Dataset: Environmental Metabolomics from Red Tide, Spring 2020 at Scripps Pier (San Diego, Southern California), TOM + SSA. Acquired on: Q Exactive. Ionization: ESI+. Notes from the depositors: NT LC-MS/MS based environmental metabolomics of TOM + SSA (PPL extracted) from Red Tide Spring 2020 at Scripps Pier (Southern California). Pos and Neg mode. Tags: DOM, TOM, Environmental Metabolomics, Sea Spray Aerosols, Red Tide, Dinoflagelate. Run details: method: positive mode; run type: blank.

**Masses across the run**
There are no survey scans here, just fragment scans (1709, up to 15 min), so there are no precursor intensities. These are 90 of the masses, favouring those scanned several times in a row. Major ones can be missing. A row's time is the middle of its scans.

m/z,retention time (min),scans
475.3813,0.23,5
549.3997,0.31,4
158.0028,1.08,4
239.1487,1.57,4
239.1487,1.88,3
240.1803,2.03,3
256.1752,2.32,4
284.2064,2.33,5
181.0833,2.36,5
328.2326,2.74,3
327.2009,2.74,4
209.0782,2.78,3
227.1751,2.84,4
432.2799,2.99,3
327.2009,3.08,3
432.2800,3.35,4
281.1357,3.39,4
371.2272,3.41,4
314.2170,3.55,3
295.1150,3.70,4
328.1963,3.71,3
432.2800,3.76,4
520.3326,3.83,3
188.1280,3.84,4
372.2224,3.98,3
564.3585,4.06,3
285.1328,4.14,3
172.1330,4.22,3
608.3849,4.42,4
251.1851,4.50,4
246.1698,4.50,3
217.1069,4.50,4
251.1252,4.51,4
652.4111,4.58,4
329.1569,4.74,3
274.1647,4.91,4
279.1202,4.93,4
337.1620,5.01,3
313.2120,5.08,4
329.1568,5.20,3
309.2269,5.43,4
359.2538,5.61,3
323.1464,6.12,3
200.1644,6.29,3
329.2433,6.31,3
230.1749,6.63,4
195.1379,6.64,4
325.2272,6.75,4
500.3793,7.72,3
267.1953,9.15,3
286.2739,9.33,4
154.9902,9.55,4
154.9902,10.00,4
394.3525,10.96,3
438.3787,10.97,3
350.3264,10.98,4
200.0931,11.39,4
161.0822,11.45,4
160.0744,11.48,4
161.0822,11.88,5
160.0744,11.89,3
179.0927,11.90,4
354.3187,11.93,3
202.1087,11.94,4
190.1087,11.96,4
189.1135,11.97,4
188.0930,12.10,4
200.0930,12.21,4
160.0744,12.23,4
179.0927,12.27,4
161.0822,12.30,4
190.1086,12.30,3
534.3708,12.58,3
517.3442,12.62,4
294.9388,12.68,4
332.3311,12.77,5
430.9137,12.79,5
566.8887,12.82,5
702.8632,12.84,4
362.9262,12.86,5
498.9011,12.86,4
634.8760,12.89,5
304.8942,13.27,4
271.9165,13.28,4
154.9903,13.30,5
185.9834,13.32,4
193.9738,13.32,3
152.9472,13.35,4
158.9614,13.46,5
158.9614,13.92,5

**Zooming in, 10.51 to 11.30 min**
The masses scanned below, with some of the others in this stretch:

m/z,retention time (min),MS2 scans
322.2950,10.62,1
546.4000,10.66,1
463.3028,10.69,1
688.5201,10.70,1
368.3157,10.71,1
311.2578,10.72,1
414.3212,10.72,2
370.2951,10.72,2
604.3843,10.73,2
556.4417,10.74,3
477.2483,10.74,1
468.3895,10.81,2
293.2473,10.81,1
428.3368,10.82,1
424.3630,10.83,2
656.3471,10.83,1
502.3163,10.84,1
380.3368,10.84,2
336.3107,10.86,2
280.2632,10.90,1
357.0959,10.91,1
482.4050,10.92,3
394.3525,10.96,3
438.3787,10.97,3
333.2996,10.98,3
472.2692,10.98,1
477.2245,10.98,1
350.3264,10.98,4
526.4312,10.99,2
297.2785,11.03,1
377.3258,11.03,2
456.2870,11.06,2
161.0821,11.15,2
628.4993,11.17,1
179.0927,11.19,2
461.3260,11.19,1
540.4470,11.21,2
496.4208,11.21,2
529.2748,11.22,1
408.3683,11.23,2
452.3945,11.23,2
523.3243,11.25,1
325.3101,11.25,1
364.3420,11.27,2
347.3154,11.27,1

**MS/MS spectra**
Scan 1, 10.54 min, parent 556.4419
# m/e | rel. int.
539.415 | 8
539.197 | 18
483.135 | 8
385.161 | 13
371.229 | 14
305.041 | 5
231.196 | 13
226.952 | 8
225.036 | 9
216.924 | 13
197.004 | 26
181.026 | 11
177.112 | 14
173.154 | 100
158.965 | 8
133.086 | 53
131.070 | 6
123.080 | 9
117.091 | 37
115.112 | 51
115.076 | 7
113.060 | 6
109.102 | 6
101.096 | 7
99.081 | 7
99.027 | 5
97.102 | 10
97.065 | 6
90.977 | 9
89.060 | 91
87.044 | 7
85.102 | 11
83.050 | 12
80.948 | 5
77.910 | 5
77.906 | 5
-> Likely formula C28H58O9 ([M+NH4]+, ion C28H62NO9+). Class: Organooxygen compounds.

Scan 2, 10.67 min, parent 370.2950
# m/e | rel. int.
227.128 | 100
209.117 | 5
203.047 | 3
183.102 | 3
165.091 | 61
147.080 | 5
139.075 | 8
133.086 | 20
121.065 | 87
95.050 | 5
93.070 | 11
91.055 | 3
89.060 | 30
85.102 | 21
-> Likely formula C21H36O4 ([M+NH4]+, ion C21H40NO4+). Class: Phenol ethers.
Ranked candidates for C21H36O4 [M+NH4]+:
CCCCCCC(C)(C)c1ccc(OCCOCCOCCO)cc1: 29%
other: 71%

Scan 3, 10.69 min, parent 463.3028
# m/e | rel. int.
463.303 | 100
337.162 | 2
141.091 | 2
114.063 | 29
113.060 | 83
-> Tentatively CCCCCCCCCc1ccc(OCCOCCOCCOCCOCCO)cc1 or a related isomer (C25H44O6, [M+Na]+). This ion alone may not settle the call.

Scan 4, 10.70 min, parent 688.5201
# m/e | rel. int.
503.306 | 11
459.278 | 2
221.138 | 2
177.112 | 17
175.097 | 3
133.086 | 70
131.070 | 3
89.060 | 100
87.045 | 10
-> Likely formula C34H70O12 ([M+NH4]+, ion C34H74NO12+).
Ranked candidates for C34H70O12 [M+NH4]+:
CCCCCCCCCCCCOCCOCCOCCOCCOCCOCCOCCOCCOCCOCCOCCO: 36%
CCCCCCCCCCC(C)OCCOCCOCCOCCOCCOCCOCCOCCOCCOCCOCCO (in silico): 4%
other: 60%

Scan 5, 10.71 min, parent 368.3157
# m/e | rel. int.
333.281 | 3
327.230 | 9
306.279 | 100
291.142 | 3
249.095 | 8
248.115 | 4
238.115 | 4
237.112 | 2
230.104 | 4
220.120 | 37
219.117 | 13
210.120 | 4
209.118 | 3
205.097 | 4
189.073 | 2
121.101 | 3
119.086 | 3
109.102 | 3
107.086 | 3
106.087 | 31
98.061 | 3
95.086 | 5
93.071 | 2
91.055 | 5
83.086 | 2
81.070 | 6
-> Likely formula C22H41NO3 ([M+H]+, ion C22H42NO3+).

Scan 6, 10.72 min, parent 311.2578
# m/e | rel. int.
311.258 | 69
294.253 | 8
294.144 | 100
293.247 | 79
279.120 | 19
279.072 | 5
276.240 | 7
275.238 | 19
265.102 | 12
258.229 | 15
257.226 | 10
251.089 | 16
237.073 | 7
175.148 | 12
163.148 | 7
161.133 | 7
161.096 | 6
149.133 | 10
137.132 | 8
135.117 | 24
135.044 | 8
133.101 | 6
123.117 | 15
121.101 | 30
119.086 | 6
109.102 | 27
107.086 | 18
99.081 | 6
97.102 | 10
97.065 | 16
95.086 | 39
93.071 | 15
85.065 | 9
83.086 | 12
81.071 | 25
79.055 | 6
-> The ion is C19H35O3+.

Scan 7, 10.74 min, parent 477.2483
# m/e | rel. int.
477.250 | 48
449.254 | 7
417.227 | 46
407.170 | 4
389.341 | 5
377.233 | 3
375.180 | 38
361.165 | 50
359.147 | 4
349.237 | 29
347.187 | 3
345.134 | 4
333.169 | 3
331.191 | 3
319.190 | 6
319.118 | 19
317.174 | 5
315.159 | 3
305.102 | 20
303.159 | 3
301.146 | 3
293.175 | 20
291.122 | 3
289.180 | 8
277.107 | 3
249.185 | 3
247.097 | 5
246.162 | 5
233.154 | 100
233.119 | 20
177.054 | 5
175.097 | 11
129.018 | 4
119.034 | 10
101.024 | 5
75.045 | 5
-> Likely formula C26H36O8 ([M+H]+, ion C26H37O8+).

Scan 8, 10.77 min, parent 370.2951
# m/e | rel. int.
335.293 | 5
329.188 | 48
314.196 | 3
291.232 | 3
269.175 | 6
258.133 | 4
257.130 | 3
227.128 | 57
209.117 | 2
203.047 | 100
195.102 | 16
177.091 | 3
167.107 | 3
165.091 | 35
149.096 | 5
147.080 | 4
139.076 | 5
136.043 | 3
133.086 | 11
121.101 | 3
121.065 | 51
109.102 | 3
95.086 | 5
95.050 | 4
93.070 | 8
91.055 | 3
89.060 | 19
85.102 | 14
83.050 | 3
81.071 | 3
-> Likely formula C21H36O4 ([M+NH4]+, ion C21H40NO4+).
Ranked candidates for C21H36O4 [M+NH4]+:
CCCCCCC(C)(C)c1ccc(OCCOCCOCCO)cc1: 19%
2-[2-[2-(4-nonylphenoxy)ethoxy]ethoxy]ethanol, CCCCCCCCCc1ccc(OCCOCCOCCO)cc1: 4%
other: 77%

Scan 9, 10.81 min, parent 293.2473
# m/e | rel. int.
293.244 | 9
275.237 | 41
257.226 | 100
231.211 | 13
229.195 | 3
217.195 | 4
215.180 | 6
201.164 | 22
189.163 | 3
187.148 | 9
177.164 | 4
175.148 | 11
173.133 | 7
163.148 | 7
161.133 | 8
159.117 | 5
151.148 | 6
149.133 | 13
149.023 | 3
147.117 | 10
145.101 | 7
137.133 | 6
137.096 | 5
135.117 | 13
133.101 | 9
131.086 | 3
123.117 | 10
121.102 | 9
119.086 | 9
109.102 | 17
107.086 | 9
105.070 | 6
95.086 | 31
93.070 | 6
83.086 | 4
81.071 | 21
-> Likely formula C19H32O2 ([M+H]+, ion C19H33O2+).

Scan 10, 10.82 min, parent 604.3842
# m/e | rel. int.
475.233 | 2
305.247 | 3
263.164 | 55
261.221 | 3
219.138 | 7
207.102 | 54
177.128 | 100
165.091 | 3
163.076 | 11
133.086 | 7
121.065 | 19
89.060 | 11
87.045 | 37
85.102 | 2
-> Likely Cc1cc(CCC(=O)OCCOCCOCCOC(=O)CCc2cc(C)c(O)c(C(C)(C)C)c2)cc(C(C)(C)C)c1O (C34H50O8, [M+NH4]+). Class: Benzene and substituted derivatives.
Ranked candidates for C34H50O8 [M+NH4]+:
Cc1cc(CCC(=O)OCCOCCOCCOC(=O)CCc2cc(C)c(O)c(C(C)(C)C)c2)cc(C(C)(C)C)c1O: 84%
other: 16%

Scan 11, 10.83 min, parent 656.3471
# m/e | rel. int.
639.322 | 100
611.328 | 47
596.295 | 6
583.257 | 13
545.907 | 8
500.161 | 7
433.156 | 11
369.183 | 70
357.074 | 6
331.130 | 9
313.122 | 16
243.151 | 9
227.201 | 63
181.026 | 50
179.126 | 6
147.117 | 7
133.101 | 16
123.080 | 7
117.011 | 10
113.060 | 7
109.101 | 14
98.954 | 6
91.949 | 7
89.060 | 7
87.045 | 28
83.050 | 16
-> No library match. No confident formula. Precursor loses NH3 to 639.322, CH3NO to 611.328. By mass alone: 133.101 C10H13+, 123.080 C8H11O+, 109.101 C8H13+, 87.045 C4H7O2+, 83.050 C5H7O+.

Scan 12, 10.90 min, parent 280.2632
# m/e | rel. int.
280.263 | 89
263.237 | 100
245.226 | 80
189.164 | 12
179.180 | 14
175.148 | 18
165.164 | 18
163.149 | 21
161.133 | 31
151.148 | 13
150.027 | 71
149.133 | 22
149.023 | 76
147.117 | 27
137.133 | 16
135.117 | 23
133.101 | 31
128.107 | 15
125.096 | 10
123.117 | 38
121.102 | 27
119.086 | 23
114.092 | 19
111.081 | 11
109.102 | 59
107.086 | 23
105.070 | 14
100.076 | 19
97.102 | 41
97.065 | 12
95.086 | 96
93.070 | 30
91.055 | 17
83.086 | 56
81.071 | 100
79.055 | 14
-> Probably FA 18:2 amide, C18H33NO, as [M+H]+.

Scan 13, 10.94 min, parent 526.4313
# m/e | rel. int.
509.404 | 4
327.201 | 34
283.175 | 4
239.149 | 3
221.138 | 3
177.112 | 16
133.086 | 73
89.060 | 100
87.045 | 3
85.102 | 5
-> Likely formula C27H56O8 ([M+NH4]+, ion C27H60NO8+).
Ranked candidates for C27H56O8 [M+NH4]+:
CCCCCCCCCCCCCOCCOCCOCCOCCOCCOCCOCCO: 19%
CCCCCCCCCCCC(C)OCCOCCOCCOCCOCCOCCOCCO (in silico): 10%
other: 71%

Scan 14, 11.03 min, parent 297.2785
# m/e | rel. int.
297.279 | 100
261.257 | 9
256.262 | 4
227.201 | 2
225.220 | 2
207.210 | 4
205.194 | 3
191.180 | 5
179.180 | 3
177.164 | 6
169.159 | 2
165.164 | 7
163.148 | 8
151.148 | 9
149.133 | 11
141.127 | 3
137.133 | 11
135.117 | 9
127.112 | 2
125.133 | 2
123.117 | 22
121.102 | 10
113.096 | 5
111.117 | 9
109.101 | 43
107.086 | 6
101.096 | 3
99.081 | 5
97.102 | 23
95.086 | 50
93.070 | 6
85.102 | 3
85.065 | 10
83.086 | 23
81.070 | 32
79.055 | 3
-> Likely formula C19H36O2 ([M+H]+, ion C19H37O2+).

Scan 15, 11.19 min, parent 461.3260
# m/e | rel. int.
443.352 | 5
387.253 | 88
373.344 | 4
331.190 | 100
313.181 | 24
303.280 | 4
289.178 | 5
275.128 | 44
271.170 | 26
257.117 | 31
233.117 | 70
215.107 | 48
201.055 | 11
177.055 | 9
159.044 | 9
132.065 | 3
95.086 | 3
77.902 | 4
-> Likely formula C28H44O5 ([M+H]+, ion C28H45O5+).

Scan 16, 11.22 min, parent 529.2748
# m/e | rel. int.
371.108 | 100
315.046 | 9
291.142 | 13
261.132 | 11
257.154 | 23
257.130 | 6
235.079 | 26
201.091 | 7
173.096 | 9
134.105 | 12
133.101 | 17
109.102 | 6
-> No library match. No confident formula. By mass alone: 133.101 C10H13+, 109.102 C8H13+.

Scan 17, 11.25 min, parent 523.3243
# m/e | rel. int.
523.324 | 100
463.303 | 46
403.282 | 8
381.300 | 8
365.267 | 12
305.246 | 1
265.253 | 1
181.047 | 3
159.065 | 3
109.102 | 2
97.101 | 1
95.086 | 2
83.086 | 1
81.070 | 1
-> Likely formula C27H48O8 ([M+Na]+, ion C27H48NaO8+).

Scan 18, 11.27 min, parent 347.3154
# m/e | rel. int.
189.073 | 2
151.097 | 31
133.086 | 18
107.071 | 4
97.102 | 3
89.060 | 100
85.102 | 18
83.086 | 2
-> Likely 2-[2-(2-tetradecoxyethoxy)ethoxy]ethanol, CCCCCCCCCCCCCCOCCOCCOCCO or a close isomer (C20H42O4, [M+H]+).

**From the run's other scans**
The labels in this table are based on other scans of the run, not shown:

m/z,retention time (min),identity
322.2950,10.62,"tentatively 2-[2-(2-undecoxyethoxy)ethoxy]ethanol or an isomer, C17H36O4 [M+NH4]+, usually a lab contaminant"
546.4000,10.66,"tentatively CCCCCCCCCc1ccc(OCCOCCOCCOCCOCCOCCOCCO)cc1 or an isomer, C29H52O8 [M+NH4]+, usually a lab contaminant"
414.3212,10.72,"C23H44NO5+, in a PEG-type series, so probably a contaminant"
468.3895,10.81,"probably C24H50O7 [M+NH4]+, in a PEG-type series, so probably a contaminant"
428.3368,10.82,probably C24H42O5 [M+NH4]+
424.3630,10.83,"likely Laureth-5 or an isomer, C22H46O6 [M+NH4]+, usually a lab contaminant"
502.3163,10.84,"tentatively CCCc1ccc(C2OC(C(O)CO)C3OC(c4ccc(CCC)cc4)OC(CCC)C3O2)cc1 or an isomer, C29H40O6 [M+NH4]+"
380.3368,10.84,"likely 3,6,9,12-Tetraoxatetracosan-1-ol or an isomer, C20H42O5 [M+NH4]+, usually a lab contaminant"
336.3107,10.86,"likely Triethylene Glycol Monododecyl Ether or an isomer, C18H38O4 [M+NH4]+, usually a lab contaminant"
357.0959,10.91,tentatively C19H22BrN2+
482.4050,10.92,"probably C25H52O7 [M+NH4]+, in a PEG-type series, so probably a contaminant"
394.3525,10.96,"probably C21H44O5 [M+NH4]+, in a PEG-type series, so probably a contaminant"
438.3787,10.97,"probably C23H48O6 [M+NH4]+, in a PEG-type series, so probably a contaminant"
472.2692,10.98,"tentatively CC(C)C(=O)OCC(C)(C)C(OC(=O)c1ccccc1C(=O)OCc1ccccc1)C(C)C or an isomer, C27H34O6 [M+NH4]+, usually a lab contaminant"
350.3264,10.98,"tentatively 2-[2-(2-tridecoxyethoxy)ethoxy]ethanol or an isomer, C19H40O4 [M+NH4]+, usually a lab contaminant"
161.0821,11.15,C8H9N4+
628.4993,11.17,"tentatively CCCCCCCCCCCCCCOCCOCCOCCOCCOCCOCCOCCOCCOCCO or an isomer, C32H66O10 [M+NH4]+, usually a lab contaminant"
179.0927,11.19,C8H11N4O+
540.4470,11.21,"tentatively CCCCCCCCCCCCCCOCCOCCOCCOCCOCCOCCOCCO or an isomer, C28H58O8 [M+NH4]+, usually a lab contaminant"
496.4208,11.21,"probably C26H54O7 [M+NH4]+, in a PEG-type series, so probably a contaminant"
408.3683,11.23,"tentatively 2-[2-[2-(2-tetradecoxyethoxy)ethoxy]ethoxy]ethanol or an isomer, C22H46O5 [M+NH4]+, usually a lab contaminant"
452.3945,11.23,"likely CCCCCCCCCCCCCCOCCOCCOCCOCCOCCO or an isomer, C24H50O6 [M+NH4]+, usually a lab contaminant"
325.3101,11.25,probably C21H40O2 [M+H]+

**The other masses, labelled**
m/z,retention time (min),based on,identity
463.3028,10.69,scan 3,"tentatively CCCCCCCCCc1ccc(OCCOCCOCCOCCOCCO)cc1 or an isomer, C25H44O6 [M+Na]+, usually a lab contaminant"
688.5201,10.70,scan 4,"probably C34H70O12 [M+NH4]+, in a PEG-type series, so probably a contaminant"
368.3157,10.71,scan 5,probably C22H41NO3 [M+H]+
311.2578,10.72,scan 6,probably C19H35O3+
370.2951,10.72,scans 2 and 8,"probably C21H36O4 [M+NH4]+, in a PEG-type series, so probably a contaminant"
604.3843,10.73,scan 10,"likely Cc1cc(CCC(=O)OCCOCCOCCOC(=O)CCc2cc(C)c(O)c(C(C)(C)C)c2)cc(C(C)(C)C)c1O, C34H50O8 [M+NH4]+, usually a lab contaminant"
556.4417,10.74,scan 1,"probably C28H58O9 [M+NH4]+, in a PEG-type series, so probably a contaminant"
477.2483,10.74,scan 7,probably C26H36O8 [M+H]+
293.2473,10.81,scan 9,probably C19H32O2 [M+H]+
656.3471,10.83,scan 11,unknown
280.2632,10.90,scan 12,"likely FA 18:2 amide, C18H33NO [M+H]+"
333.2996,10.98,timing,"probably [M+H]+ of the molecule that gives 350.3264 (tentatively 2-[2-(2-tridecoxyethoxy)ethoxy]ethanol or an isomer), usually a lab contaminant"
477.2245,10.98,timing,"probably [M+Na]+ of the molecule that gives 472.2692 (C27H34O6), usually a lab contaminant"
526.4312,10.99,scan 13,"probably C27H56O8 [M+NH4]+, in a PEG-type series, so probably a contaminant"
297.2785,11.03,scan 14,probably C19H36O2 [M+H]+
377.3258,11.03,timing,"probably [M+H]+ of the molecule that gives 394.3525 (C21H44O5), in a PEG-type series, so probably a contaminant"
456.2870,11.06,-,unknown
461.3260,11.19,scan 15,probably C28H44O5 [M+H]+
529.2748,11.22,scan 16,unknown
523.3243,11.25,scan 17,probably C27H48O8 [M+Na]+
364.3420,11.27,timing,"probably [M+NH4]+ of the molecule that gives 347.3154 (likely 2-[2-(2-tetradecoxyethoxy)ethoxy]ethanol or an isomer), usually a lab contaminant"
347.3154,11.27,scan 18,"likely 2-[2-(2-tetradecoxyethoxy)ethoxy]ethanol or an isomer, C20H42O4 [M+H]+, usually a lab contaminant"

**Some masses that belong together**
- At 10.96 min, 2 masses probably come from one molecule, C21H44O5, in a PEG-type series, so probably a contaminant: 394.3525 [M+NH4]+ and 377.3258 [M+H]+.
- At 10.98 min, 2 masses probably come from one molecule, tentatively CC(C)C(=O)OCC(C)(C)C(OC(=O)c1ccccc1C(=O)OCc1ccccc1)C(C)C or an isomer (C27H34O6), usually a lab contaminant: 472.2692 [M+NH4]+ and 477.2245 [M+Na]+.
- At 10.98 min, 2 masses probably come from one molecule, tentatively 2-[2-(2-tridecoxyethoxy)ethoxy]ethanol or an isomer (C19H40O4), usually a lab contaminant: 350.3264 [M+NH4]+ and 333.2996 [M+H]+.
- At 11.27 min, 2 masses probably come from one molecule, likely 2-[2-(2-tetradecoxyethoxy)ethoxy]ethanol or an isomer (C20H42O4), usually a lab contaminant: 347.3154 [M+H]+ and 364.3420 [M+NH4]+.